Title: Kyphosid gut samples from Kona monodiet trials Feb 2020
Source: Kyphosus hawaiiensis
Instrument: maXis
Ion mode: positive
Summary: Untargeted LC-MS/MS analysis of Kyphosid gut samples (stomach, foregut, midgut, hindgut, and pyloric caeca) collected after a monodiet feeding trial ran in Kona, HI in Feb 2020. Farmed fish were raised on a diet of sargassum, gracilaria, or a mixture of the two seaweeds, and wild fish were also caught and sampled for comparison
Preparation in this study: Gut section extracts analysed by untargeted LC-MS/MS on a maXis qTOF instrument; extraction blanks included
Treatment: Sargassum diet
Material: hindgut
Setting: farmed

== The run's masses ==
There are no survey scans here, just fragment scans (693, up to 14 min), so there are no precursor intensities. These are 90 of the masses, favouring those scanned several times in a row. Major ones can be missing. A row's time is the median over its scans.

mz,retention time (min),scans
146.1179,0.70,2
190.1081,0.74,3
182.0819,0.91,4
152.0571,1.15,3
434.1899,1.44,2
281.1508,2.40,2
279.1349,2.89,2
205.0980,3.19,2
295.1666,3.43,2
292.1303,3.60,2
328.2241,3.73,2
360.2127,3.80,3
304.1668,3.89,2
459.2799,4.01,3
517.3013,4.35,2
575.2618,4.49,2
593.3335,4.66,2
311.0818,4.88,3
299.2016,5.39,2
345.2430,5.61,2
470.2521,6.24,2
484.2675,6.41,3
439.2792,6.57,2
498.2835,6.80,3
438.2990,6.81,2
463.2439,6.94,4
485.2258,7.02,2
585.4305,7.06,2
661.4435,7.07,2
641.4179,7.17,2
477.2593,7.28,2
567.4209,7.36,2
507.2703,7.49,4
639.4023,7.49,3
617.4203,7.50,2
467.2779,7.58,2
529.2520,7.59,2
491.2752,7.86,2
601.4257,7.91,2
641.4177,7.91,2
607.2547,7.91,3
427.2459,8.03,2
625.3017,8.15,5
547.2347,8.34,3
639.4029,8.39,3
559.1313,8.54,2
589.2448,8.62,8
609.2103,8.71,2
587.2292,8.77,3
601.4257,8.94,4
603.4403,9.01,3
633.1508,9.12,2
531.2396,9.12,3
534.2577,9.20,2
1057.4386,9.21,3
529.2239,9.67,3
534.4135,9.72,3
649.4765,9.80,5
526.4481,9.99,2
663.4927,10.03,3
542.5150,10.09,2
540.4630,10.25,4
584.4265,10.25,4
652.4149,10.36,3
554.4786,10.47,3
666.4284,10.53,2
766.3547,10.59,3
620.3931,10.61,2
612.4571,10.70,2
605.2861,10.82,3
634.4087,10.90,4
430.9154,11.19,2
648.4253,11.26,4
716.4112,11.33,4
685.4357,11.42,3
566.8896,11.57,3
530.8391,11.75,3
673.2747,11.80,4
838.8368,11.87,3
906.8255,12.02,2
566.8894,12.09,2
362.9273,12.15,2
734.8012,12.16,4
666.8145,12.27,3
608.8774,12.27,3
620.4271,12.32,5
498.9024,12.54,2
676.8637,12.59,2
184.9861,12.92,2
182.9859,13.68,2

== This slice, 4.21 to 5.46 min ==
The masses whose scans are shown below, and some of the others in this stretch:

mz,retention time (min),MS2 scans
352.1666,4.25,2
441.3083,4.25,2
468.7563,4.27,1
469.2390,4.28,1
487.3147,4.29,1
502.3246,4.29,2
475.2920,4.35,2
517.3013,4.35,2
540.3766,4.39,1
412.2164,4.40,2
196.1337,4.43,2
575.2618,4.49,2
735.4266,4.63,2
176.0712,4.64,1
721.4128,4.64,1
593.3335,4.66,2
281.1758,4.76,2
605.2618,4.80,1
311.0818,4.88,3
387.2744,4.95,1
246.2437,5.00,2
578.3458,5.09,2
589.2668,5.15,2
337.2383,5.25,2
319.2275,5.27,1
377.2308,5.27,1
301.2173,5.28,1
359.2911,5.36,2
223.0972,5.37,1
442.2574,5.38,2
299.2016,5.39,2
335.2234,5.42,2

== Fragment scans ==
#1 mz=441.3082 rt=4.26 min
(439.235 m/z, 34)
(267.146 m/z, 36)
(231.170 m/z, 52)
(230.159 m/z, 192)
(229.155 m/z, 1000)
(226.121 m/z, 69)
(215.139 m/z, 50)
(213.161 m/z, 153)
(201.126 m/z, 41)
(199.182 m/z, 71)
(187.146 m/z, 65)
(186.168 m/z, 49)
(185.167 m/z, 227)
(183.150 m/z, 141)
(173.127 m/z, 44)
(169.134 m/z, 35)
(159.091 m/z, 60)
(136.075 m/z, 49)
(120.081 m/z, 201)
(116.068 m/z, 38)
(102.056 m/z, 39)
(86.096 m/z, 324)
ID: C22H41N4O5+; most likely C22H40N4O5 as [M+H]+. No structure assigned. Estimated probability 0.97.
Peak formulas, by exact mass:
- 86.096: C5H12N+
- 120.081: C8H10N+
- 136.075: C8H10NO+
- 159.091: C10H11N2+
- 183.150: C10H19N2O+
- 199.182: C11H23N2O+
- 215.139: C10H19N2O3+
- 229.155: C11H21N2O3+
- 231.170: C11H23N2O3+

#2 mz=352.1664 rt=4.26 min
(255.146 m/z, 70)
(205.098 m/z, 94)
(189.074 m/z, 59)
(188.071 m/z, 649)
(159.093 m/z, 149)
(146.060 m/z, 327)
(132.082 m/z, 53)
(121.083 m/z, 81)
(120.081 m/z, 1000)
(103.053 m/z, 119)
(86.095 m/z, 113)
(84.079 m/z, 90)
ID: H-phe-trp-oh, C20H21N3O3, [M+H]+, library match (level 2). SMILES c1(CC(NC(=O)C(N)Cc2ccccc2)C(=O)O)c[nH]c2ccccc12 Isomers are not excluded.
Peak formulas, by exact mass:
- 86.095: C5H12N+
- 103.053: C8H7+
- 120.081: C8H10N+ phenylalanine immonium
- 146.060: C9H8NO+
- 188.071: C11H10NO2+ (*C(Cc1c[nH]c2ccccc12)C(=O)O)
- 205.098: C11H13N2O2+ (*NC(Cc1c[nH]c2ccccc12)C(=O)O)

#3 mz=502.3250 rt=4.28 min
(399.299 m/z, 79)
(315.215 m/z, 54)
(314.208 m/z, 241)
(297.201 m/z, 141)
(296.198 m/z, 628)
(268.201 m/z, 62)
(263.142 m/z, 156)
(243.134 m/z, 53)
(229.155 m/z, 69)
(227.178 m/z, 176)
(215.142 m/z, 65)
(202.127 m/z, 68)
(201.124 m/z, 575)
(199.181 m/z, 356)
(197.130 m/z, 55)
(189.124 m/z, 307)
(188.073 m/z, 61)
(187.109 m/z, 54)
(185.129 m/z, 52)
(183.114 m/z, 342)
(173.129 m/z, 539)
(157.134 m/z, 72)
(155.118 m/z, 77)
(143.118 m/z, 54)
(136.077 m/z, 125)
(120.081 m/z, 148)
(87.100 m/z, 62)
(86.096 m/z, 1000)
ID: C23H44N5O7+; most likely C23H43N5O7 as [M+H]+. No structure assigned. Estimated probability 0.98.
Peak formulas, by exact mass:
- 86.096: C5H12N+
- 120.081: C8H10N+
- 143.118: C7H15N2O+
- 155.118: C8H15N2O+
- 157.134: C8H17N2O+
- 173.129: C8H17N2O2+
- 185.129: C9H17N2O2+
- 187.109: C8H15N2O3+
- 189.124: C8H17N2O3+
- 199.181: C11H23N2O+
- 201.124: C9H17N2O3+
- 229.155: C11H21N2O3+
- 243.134: C11H19N2O4+
- 268.201: C14H26N3O2+
- 296.198: C15H26N3O3+
- 314.208: C15H28N3O4+

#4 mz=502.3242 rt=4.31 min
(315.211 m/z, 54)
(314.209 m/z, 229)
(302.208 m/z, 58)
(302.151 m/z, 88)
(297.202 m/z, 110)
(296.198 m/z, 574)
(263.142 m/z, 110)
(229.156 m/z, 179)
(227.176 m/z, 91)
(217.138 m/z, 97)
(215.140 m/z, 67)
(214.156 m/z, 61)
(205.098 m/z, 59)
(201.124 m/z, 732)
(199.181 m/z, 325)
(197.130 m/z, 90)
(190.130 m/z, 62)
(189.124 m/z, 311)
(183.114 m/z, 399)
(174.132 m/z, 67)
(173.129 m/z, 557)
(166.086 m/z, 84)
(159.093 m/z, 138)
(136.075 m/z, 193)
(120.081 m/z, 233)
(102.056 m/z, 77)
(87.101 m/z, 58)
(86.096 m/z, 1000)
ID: C23H44N5O7+; most likely C23H43N5O7 as [M+H]+. No structure assigned. Estimated probability 0.97.
Peak formulas, by exact mass:
- 86.096: C5H12N+
- 102.056: C4H8NO2+
- 120.081: C8H10N+
- 136.075: C8H10NO+
- 159.093: C10H11N2+
- 166.086: C9H12NO2+
- 173.129: C8H17N2O2+
- 189.124: C8H17N2O3+
- 199.181: C11H23N2O+
- 201.124: C9H17N2O3+
- 205.098: C11H13N2O2+
- 214.156: C10H20N3O2+
- 227.176: C12H23N2O2+
- 229.156: C14H19N3+•
- 263.142: C17H17N3+•
- 302.208: C14H28N3O4+

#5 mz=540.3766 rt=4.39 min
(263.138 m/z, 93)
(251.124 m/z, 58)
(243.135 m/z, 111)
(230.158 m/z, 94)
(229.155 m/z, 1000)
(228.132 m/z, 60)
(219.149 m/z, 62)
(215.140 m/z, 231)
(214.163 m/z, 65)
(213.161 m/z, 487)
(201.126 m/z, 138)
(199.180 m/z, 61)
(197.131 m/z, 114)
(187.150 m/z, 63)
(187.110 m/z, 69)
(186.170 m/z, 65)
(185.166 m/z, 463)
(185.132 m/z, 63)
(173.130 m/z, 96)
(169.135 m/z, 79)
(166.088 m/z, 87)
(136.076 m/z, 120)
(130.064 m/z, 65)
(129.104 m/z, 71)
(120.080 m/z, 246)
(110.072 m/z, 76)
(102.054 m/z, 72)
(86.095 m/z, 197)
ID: C27H50N5O6+; most likely C27H49N5O6 as [M+H]+. No structure assigned. Estimated probability 0.90.
Peak formulas, by exact mass:
- 110.072: C5H8N3+
- 120.080: C8H10N+
- 136.076: C8H10NO+
- 169.135: C9H17N2O+
- 185.132: C14H17+
- 185.166: C10H21N2O+
- 199.180: C11H23N2O+
- 201.126: C12H15N3+•
- 213.161: C11H21N2O2+
- 215.140: C10H19N2O3+
- 219.149: C13H19N2O+
- 229.155: C11H21N2O3+
- 243.135: C11H19N2O4+
- 251.124: C9H19N2O6+
- 263.138: C14H19N2O3+

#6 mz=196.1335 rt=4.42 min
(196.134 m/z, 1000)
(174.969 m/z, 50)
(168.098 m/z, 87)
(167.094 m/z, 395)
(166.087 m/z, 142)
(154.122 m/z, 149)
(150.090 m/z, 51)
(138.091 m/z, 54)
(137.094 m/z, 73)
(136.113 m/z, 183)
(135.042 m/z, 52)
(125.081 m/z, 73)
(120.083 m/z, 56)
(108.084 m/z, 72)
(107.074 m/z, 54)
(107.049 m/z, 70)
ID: Composition C11H18NO2+; not identified further. Estimated probability 0.99.
Peak formulas, by exact mass:
- 107.049: C7H7O+
- 107.074: C7H9N+•
- 136.113: C9H14N+
- 138.091: C8H12NO+
- 154.122: C9H16NO+
- 166.087: C9H12NO2+
- 167.094: C9H13NO2+•
- 196.134: C11H18NO2+ precursor

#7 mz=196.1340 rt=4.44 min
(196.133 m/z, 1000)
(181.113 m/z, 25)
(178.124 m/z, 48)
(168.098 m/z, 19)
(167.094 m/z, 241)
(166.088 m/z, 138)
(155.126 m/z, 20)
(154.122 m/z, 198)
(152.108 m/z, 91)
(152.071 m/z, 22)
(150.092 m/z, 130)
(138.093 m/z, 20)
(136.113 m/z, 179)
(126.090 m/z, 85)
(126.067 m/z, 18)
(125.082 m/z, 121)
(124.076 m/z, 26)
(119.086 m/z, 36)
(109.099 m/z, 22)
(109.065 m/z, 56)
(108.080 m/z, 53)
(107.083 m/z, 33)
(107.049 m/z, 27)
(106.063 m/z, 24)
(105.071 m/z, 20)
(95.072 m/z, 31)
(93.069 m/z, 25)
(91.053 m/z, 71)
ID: Composition C11H18NO2+; not identified further. Estimated probability 0.99.
Peak formulas, by exact mass:
- 91.053: C7H7+
- 107.049: C7H7O+
- 109.065: C7H9O+
- 119.086: C9H11+
- 124.076: C7H10NO+
- 136.113: C9H14N+
- 150.092: C9H12NO+
- 152.071: C8H10NO2+
- 152.108: C9H14NO+
- 154.122: C9H16NO+
- 167.094: C9H13NO2+•
- 196.133: C11H18NO2+ precursor

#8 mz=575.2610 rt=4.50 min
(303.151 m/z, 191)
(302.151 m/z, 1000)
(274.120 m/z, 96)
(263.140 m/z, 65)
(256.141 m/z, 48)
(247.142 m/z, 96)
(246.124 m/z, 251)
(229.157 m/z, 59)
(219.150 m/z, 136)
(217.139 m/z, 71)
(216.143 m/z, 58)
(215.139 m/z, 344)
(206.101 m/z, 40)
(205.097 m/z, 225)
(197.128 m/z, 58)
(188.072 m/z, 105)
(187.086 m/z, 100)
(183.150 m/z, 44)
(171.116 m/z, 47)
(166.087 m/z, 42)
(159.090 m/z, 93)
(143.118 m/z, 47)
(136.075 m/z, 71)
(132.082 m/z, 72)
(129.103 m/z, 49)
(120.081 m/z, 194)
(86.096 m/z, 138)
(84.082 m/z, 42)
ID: C30H35N6O6+; most likely C30H34N6O6 as [M+H]+. No structure assigned. Estimated probability 0.93.
Peak formulas, by exact mass:
- 86.096: C5H12N+
- 120.081: C8H10N+
- 129.103: C6H13N2O+
- 132.082: C9H10N+
- 136.075: C8H10NO+
- 143.118: C7H15N2O+
- 166.087: C9H12NO2+
- 183.150: C10H19N2O+
- 187.086: C9H9N5+•
- 197.128: C10H17N2O2+
- 205.097: C11H13N2O2+
- 215.139: C10H19N2O3+
- 219.150: C13H19N2O+
- 246.124: C13H16N3O2+
- 256.141: C10H18N5O3+
- 263.140: C14H19N2O3+
- 302.151: C16H20N3O3+
- 303.151: C20H19N2O+
Possible structures for C30H34N6O6 [M+H]+ (probability):
- NC(CO)C(=O)NC(Cc1c[nH]c2ccccc12)C(=O)N1CCCC1C(=O)NC(Cc1c[nH]c2ccccc12)C(=O)O (in silico) 0.18
- NC(Cc1c[nH]c2ccccc12)C(=O)NC(CO)C(=O)N1CCCC1C(=O)NC(Cc1c[nH]c2ccccc12)C(=O)O (in silico) 0.05
- not listed 0.77

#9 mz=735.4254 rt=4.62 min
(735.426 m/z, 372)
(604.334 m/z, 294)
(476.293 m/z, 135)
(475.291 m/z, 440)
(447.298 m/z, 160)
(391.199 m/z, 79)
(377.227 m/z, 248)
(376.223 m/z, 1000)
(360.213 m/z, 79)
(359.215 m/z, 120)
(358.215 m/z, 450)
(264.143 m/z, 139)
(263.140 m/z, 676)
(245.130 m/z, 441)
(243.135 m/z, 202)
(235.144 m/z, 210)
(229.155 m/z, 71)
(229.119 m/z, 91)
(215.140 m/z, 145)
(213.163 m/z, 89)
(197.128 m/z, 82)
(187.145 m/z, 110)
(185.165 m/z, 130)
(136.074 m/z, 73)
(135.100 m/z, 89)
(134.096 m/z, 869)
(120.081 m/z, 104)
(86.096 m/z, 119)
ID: Fragments with one fitting formula: 134.096 C9H12N+, 120.081 C8H10N+, 86.096 C5H12N+.

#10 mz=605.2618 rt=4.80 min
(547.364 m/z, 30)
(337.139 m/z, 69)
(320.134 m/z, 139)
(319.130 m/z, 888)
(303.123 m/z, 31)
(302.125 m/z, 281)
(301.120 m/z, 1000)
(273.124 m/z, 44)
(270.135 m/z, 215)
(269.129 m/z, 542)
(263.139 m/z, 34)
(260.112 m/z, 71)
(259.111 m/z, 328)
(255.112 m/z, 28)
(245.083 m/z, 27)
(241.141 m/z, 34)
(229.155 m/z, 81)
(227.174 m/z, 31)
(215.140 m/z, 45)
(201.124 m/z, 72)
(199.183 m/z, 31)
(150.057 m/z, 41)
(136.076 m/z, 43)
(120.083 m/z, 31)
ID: Ion formula probably C32H37N4O8+. Estimated probability 0.59.
Peak formulas, by exact mass:
- 136.076: C8H10NO+
- 201.124: C9H17N2O3+
- 229.155: C11H21N2O3+
- 259.111: C19H15O+
- 269.129: C16H17N2O2+
- 273.124: C15H17N2O3+
- 301.120: C19H15N3O+•
- 319.130: C16H19N2O5+
- 337.139: C16H21N2O6+

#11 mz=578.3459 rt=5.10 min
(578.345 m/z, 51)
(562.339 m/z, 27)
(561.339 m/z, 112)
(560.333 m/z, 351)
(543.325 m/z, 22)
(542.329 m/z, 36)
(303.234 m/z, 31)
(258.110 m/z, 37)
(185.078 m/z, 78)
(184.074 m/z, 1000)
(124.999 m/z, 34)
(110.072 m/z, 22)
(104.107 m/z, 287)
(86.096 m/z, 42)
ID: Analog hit: LPC 18:2 | [M+H]+ | delta +58.0055 | +C2H2O2. Formula C28H52NO9P, [M+H]+.
Peak formulas, by exact mass:
- 86.096: C5H12N+
- 104.107: C5H14NO+
- 124.999: C2H6O4P+
- 184.074: C5H15NO4P+
- 560.333: C28H51NO8P+
- 578.345: C28H53NO9P+ precursor

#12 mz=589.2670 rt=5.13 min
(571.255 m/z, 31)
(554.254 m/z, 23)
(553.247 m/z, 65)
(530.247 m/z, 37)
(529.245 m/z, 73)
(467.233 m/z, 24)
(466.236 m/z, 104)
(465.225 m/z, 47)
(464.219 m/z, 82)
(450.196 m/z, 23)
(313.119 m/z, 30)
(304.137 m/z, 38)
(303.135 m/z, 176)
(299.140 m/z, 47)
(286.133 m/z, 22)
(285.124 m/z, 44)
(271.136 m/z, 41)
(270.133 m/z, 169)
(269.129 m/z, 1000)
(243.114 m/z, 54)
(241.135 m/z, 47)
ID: Candidate ion formulas, none certain: C32H37N4O7+ 0.18; C35H36F3N2O3+ 0.13.

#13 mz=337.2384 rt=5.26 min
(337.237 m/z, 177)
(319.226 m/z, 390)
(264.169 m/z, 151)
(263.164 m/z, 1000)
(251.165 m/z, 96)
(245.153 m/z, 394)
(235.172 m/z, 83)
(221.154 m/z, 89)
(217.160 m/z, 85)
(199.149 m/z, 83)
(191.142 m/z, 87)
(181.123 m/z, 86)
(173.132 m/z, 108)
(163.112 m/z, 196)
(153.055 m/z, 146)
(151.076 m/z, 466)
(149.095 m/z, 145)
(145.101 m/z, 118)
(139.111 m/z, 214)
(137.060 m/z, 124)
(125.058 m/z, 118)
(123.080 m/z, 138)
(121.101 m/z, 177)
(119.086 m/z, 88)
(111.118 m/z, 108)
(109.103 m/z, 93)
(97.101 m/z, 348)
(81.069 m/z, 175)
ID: Composition C20H33O4+; not identified further. Estimated probability 1.00.
Peak formulas, by exact mass:
- 81.069: C6H9+
- 97.101: C7H13+
- 111.118: C8H15+
- 119.086: C9H11+
- 121.101: C9H13+
- 123.080: C8H11O+
- 137.060: C8H9O2+
- 139.111: C9H15O+
- 145.101: C11H13+
- 149.095: C10H13O+
- 151.076: C9H11O2+
- 153.055: C8H9O3+
- 163.112: C11H15O+
- 173.132: C13H17+
- 221.154: C14H21O2+
- 251.165: C15H23O3+
- 263.164: C16H23O3+
- 319.226: C20H31O3+
- 337.237: C20H33O4+ precursor

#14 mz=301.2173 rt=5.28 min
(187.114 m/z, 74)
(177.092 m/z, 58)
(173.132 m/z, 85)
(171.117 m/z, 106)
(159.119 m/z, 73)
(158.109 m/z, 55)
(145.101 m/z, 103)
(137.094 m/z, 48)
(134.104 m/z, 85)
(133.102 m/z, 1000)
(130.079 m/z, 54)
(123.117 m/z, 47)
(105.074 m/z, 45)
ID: Composition C20H29O2+; not identified further. Estimated probability 0.99.
Peak formulas, by exact mass:
- 123.117: C9H15+
- 133.102: C10H13+
- 145.101: C11H13+
- 171.117: C13H15+
- 173.132: C13H17+
- 177.092: C11H13O2+

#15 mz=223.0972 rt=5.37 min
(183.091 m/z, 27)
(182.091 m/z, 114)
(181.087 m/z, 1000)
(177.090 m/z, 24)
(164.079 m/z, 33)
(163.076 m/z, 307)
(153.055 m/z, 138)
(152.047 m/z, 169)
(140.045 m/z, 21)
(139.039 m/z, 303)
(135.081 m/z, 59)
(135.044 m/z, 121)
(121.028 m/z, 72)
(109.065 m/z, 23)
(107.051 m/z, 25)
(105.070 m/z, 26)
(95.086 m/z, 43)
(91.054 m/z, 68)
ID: Composition C12H15O4+; not identified further. Estimated probability 1.00.
Peak formulas, by exact mass:
- 91.054: C7H7+
- 95.086: C7H11+
- 121.028: C7H5O2+
- 135.044: C8H7O2+
- 135.081: C9H11O+
- 139.039: C7H7O3+
- 152.047: C8H8O3+•
- 153.055: C8H9O3+
- 163.076: C10H11O2+
- 181.087: C10H13O3+

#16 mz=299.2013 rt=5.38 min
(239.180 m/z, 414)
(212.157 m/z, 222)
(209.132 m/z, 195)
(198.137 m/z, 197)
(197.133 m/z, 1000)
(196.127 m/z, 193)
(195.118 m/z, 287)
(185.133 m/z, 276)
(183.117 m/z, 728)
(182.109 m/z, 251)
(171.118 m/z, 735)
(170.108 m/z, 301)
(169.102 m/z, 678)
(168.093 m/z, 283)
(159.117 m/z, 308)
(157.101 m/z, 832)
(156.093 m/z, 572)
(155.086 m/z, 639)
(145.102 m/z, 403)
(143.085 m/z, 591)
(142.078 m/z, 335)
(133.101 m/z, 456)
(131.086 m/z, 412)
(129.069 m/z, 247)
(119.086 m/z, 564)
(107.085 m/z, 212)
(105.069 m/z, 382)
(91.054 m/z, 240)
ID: Composition C20H27O2+; not identified further. Estimated probability 1.00.
Peak formulas, by exact mass:
- 91.054: C7H7+
- 105.069: C8H9+
- 107.085: C8H11+
- 119.086: C9H11+
- 129.069: C10H9+
- 131.086: C10H11+
- 133.101: C10H13+
- 142.078: C11H10+•
- 143.085: C11H11+
- 155.086: C12H11+
- 156.093: C12H12+•
- 157.101: C12H13+
- 159.117: C12H15+
- 168.093: C13H12+•
- 169.102: C13H13+
- 171.118: C13H15+
- 182.109: C14H14+•
- 183.117: C14H15+
- 185.133: C14H17+
- 195.118: C15H15+
- 197.133: C15H17+
- 209.132: C16H17+
- 212.157: C16H20+•
- 239.180: C18H23+

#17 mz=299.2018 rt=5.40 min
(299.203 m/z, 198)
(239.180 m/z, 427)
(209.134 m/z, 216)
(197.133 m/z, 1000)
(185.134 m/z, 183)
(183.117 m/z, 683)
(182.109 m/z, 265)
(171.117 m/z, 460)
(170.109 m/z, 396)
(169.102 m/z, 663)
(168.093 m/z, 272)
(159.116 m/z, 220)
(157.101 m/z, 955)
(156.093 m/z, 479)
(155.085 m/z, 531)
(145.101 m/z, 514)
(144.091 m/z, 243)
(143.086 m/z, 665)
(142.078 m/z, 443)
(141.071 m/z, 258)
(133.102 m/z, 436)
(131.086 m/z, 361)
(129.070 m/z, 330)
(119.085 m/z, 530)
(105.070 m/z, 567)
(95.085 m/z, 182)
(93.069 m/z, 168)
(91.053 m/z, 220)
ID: Composition C20H27O2+; not identified further. Estimated probability 1.00.
Peak formulas, by exact mass:
- 91.053: C7H7+
- 95.085: C7H11+
- 105.070: C8H9+
- 119.085: C9H11+
- 129.070: C10H9+
- 131.086: C10H11+
- 133.102: C10H13+
- 141.071: C11H9+
- 142.078: C11H10+•
- 143.086: C11H11+
- 145.101: C11H13+
- 155.085: C12H11+
- 156.093: C12H12+•
- 157.101: C12H13+
- 159.116: C12H15+
- 168.093: C13H12+•
- 169.102: C13H13+
- 170.109: C13H14+•
- 171.117: C13H15+
- 182.109: C14H14+•
- 183.117: C14H15+
- 197.133: C15H17+
- 239.180: C18H23+
- 299.203: C20H27O2+ precursor

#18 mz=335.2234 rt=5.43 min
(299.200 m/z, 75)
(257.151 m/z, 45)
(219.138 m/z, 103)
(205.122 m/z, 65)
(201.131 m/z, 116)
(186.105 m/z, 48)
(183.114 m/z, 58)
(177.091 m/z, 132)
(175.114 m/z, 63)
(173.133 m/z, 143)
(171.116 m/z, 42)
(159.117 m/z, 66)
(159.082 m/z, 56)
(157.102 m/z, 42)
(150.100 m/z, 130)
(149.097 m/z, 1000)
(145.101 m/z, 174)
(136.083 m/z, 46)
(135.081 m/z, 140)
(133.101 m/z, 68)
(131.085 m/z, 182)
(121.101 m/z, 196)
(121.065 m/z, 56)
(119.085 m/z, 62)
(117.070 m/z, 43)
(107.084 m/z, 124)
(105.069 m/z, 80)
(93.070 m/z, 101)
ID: Composition C20H31O4+; not identified further. Estimated probability 1.00.
Peak formulas, by exact mass:
- 93.070: C7H9+
- 105.069: C8H9+
- 117.070: C9H9+
- 119.085: C9H11+
- 121.065: C8H9O+
- 121.101: C9H13+
- 131.085: C10H11+
- 133.101: C10H13+
- 135.081: C9H11O+
- 145.101: C11H13+
- 149.097: C10H13O+
- 159.117: C12H15+
- 171.116: C13H15+
- 173.133: C13H17+
- 177.091: C11H13O2+
- 205.122: C13H17O2+
- 219.138: C14H19O2+
- 299.200: C20H27O2+

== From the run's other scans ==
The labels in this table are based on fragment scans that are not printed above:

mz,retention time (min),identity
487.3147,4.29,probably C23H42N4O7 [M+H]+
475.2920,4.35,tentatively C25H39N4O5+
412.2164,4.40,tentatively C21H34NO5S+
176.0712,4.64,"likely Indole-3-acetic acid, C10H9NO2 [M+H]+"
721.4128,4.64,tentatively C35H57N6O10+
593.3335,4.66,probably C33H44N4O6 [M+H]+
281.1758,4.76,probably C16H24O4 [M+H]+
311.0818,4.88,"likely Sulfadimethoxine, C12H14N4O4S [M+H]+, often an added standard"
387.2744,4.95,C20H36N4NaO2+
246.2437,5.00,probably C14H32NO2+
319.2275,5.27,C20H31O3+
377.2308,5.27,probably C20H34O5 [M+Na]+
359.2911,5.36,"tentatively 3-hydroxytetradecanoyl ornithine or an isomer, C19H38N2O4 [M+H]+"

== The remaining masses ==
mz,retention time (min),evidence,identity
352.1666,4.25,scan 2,"putatively H-phe-trp-oh, C20H21N3O3 [M+H]+"
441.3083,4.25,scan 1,probably C22H40N4O5 [M+H]+
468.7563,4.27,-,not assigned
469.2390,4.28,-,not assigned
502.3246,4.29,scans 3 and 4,probably C23H43N5O7 [M+H]+
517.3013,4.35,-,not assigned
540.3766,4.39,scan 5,probably C27H49N5O6 [M+H]+
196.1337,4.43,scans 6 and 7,C11H18NO2+
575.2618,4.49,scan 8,probably C30H34N6O6 [M+H]+
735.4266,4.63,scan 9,not assigned
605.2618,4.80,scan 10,tentatively C32H37N4O8+
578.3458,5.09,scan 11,probably C28H52NO9P [M+H]+
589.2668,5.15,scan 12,not assigned
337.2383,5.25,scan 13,C20H33O4+
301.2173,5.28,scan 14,C20H29O2+
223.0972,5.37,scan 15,C12H15O4+
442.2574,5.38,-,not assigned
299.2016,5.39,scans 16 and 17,C20H27O2+
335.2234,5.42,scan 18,C20H31O4+